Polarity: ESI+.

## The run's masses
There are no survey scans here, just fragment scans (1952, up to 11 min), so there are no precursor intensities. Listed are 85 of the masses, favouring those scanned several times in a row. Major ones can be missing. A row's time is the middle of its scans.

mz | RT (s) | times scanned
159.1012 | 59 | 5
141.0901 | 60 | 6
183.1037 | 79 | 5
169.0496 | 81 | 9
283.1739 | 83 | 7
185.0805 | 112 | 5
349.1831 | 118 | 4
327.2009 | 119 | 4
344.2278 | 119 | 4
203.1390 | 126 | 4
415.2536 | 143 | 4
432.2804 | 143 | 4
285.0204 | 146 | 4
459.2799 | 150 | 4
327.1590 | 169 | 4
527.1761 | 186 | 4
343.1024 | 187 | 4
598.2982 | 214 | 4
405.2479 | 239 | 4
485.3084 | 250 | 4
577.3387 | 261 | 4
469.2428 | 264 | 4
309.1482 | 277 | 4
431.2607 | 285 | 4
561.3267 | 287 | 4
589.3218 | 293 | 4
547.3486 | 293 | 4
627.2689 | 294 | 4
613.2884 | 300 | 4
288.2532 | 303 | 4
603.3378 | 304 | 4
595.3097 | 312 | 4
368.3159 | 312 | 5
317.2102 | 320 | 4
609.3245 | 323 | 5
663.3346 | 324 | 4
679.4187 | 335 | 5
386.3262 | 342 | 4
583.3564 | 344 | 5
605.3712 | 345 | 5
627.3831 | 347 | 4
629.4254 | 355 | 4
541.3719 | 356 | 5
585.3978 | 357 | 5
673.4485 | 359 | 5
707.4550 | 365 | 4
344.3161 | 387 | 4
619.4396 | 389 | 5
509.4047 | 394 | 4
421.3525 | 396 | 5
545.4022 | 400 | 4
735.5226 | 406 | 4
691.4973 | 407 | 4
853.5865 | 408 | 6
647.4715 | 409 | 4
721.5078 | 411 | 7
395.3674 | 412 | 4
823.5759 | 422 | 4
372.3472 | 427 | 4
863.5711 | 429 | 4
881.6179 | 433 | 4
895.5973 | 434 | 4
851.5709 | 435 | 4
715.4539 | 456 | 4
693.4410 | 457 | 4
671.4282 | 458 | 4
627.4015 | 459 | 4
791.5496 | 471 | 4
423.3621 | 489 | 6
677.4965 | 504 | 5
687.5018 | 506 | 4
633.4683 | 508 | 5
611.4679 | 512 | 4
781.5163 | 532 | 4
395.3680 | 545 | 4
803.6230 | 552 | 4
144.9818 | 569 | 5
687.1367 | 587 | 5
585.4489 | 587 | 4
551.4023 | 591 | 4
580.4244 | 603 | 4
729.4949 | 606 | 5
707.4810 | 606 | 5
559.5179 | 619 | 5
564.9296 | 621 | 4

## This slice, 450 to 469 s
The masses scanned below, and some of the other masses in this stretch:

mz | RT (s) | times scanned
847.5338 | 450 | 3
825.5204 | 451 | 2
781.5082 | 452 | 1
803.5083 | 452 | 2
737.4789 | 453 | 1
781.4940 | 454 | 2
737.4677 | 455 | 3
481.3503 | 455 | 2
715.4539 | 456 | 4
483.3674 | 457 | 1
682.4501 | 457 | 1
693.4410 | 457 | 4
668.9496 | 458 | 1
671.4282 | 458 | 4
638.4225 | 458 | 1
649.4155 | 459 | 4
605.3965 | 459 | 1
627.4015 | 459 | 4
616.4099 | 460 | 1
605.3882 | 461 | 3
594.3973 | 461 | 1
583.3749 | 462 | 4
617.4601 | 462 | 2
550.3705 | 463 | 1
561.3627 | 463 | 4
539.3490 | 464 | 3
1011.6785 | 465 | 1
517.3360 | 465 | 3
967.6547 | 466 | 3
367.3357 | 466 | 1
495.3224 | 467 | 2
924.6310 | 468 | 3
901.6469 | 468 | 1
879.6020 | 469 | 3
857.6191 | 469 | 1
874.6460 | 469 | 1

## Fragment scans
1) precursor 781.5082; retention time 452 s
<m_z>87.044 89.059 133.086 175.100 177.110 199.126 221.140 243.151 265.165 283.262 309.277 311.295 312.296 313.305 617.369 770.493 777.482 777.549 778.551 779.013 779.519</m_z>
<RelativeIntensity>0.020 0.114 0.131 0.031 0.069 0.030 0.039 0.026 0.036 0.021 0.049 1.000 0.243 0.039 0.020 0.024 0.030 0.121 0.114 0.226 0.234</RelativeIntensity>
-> By mass alone: 133.086 C6H13O3+, 89.059 C4H9O2+.

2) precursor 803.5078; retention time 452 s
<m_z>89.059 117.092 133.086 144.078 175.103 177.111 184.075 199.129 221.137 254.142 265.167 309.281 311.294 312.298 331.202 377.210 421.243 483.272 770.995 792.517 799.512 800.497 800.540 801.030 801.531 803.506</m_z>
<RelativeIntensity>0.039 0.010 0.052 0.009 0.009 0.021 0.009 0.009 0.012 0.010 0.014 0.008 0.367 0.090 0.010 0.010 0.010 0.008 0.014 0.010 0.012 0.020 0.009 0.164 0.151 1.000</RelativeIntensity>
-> By mass alone: 133.086 C6H13O3+, 89.059 C4H9O2+.

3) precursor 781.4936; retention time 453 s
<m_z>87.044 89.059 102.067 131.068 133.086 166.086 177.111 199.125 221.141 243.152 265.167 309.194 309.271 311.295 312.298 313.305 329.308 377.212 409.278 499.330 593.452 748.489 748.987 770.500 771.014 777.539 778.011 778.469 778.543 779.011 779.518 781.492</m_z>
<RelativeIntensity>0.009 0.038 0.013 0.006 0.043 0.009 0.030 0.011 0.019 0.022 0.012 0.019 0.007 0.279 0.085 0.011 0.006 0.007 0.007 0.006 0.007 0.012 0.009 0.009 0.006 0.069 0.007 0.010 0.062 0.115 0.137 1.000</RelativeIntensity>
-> By mass alone: 133.086 C6H13O3+, 89.059 C4H9O2+.

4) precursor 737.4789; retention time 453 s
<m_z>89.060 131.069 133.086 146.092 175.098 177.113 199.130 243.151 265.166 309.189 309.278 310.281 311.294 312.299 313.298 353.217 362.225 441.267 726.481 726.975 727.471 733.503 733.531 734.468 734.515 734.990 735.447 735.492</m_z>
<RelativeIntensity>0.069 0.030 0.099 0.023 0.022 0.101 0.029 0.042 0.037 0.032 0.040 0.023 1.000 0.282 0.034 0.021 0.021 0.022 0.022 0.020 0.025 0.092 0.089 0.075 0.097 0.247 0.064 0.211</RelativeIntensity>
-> By mass alone: 133.086 C6H13O3+, 89.060 C4H9O2+.

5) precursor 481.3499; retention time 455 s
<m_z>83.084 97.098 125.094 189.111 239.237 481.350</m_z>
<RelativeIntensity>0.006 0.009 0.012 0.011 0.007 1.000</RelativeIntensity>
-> Best ion formula, uncertain: C26H50NaO6+. This ion alone may not settle the call.

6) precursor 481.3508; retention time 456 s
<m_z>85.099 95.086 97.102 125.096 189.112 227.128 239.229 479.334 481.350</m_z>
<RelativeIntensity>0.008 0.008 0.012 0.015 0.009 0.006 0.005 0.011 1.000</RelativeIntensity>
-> Best ion formula, uncertain: C26H50NaO6+. This ion alone may not settle the call.
Peak assignments:
  97.102: C7H13+
  125.096: C8H13O+
  189.112: C9H17O4+
  227.128: C12H19O4+
  481.350: C26H50NaO6+ precursor

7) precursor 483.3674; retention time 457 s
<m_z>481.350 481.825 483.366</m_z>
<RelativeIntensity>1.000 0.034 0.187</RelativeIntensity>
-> Best ion formula, uncertain: C28H51O6+. This scan alone may not settle the call.

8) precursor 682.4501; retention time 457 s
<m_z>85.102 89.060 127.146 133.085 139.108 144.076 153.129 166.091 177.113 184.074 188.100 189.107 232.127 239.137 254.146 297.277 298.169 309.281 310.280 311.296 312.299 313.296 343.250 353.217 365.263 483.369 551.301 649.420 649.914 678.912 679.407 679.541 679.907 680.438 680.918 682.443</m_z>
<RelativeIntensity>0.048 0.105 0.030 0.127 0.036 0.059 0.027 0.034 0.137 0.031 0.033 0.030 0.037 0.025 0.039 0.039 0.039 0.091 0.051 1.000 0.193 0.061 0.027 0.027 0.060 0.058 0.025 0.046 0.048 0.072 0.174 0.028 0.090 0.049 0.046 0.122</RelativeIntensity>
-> By mass alone: 144.076 C5H10N3O2+, 89.060 C4H9O2+.

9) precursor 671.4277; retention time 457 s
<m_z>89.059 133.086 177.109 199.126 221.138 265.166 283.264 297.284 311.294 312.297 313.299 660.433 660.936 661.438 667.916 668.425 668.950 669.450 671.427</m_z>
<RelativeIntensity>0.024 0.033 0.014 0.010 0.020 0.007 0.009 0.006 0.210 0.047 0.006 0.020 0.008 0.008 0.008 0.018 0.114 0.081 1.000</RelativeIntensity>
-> By mass alone: 133.086 C6H13O3+, 89.059 C4H9O2+.

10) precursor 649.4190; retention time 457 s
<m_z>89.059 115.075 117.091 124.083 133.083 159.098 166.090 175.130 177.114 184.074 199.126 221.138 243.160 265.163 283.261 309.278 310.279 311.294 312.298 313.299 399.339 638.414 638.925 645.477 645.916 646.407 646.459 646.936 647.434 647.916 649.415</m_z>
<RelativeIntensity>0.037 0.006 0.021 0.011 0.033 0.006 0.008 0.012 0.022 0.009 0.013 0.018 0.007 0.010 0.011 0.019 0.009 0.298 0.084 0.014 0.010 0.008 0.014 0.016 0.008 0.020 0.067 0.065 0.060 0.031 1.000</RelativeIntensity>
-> By mass alone: 117.091 C6H13O2+, 89.059 C4H9O2+.

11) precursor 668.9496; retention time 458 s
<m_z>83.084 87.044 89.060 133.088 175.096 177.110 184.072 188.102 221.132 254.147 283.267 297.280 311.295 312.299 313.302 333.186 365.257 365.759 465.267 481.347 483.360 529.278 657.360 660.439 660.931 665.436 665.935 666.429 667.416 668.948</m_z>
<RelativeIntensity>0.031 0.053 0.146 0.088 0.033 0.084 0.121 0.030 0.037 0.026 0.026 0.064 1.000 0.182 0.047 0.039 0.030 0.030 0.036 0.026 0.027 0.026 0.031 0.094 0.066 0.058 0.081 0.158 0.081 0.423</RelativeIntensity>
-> By mass alone: 89.060 C4H9O2+, 87.044 C4H7O2+.

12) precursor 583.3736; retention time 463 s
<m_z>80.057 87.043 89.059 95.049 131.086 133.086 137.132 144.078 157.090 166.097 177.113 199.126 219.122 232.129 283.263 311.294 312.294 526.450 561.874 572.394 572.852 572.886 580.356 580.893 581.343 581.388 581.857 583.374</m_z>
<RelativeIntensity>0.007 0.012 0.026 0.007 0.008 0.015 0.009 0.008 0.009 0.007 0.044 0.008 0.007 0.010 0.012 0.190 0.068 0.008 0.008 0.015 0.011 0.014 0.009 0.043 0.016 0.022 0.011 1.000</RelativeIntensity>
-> By mass alone: 133.086 C6H13O3+, 89.059 C4H9O2+.

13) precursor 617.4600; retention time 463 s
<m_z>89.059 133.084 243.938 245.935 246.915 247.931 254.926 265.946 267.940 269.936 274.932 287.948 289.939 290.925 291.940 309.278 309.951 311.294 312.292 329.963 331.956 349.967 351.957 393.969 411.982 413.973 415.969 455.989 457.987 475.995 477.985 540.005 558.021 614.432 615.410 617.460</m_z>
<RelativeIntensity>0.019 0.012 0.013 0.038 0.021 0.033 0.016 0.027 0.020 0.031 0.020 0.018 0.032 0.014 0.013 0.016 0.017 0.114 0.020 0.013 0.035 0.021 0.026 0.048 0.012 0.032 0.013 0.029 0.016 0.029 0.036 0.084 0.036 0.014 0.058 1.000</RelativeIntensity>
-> Best ion formula, uncertain: C32H66NaO9+. This ion alone may not settle the call.

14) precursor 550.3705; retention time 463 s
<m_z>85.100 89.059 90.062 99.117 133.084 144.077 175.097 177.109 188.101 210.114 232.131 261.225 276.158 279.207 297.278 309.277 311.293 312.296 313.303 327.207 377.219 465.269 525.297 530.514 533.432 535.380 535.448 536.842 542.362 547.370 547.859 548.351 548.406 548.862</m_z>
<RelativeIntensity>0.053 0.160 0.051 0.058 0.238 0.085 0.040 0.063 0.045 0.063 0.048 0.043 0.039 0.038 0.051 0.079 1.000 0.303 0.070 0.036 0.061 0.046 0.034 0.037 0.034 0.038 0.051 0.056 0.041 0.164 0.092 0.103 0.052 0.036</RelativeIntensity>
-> By mass alone: 89.059 C4H9O2+, 85.100 C6H13+.

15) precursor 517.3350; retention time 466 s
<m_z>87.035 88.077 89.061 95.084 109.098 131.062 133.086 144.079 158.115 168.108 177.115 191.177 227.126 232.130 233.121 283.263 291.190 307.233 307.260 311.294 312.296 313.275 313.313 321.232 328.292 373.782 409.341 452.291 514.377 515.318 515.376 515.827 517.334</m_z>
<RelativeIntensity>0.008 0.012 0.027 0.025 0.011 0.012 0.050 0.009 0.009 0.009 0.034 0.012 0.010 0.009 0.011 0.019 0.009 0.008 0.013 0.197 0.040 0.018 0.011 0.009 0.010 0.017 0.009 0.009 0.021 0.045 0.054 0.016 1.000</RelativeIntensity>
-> Best ion formula, uncertain: C27H49O9+. This scan alone may not settle the call.
Peak assignments:
  133.086: C6H13O3+
  283.263: C18H35O2+
  311.294: C20H39O2+
  517.334: C27H49O9+ precursor

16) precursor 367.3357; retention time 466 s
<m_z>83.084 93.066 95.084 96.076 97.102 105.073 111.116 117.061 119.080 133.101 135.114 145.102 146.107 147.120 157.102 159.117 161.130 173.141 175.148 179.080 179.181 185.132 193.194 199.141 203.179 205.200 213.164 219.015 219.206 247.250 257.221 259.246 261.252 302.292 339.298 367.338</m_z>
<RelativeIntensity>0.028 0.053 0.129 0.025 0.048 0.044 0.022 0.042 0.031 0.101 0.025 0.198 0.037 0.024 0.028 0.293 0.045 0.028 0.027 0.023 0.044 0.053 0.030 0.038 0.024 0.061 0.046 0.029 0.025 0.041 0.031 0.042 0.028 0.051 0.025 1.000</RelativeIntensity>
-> By mass alone: 133.101 C10H13+, 111.116 C8H15+.

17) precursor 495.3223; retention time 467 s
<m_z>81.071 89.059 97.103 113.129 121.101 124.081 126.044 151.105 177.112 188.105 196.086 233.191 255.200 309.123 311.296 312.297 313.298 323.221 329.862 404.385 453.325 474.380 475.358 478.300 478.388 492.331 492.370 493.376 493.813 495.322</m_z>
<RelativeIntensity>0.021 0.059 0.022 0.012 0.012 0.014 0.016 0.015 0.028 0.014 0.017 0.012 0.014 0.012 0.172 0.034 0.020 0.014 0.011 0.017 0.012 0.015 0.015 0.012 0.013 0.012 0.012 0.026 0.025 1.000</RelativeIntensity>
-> By mass alone: 121.101 C9H13+, 89.059 C4H9O2+.

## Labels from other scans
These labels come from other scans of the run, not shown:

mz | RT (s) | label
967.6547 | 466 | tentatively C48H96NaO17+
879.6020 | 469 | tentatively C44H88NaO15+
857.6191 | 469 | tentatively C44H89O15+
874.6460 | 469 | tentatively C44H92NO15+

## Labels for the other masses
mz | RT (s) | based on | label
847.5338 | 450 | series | likely an ethoxylated polymer, in a series with steps of C2H4O
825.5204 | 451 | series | likely an ethoxylated polymer, in a series with steps of C2H4O
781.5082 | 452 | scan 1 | unknown
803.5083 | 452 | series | likely an ethoxylated polymer, in a series with steps of C2H4O
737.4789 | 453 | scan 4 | unknown
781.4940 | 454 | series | likely an ethoxylated polymer, in a series with steps of C2H4O
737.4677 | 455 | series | likely an ethoxylated polymer, in a series with steps of C2H4O
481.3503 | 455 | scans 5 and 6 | tentatively C26H50NaO6+
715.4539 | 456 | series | likely an ethoxylated polymer, in a series with steps of C2H4O
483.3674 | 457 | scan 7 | tentatively C28H51O6+
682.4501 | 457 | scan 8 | unknown
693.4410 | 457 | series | likely an ethoxylated polymer, in a series with steps of C2H4O
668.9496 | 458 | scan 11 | unknown
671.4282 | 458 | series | likely an ethoxylated polymer, in a series with steps of C2H4O
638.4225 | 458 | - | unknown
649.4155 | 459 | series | likely an ethoxylated polymer, in a series with steps of C2H4O
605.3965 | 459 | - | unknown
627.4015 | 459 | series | likely an ethoxylated polymer, in a series with steps of C2H4O
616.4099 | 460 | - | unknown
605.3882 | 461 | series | likely an ethoxylated polymer, in a series with steps of C2H4O
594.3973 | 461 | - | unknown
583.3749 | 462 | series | likely an ethoxylated polymer, in a series with steps of C2H4O
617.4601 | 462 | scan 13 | tentatively C32H66NaO9+
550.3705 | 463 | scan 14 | unknown
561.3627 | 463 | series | likely an ethoxylated polymer, in a series with steps of C2H4O
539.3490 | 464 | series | likely an ethoxylated polymer, in a series with steps of C2H4O
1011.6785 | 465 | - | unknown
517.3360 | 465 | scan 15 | tentatively C27H49O9+, in a PEG-type series, so probably a contaminant
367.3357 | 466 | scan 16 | unknown
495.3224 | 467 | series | likely an ethoxylated polymer, in a series with steps of C2H4O
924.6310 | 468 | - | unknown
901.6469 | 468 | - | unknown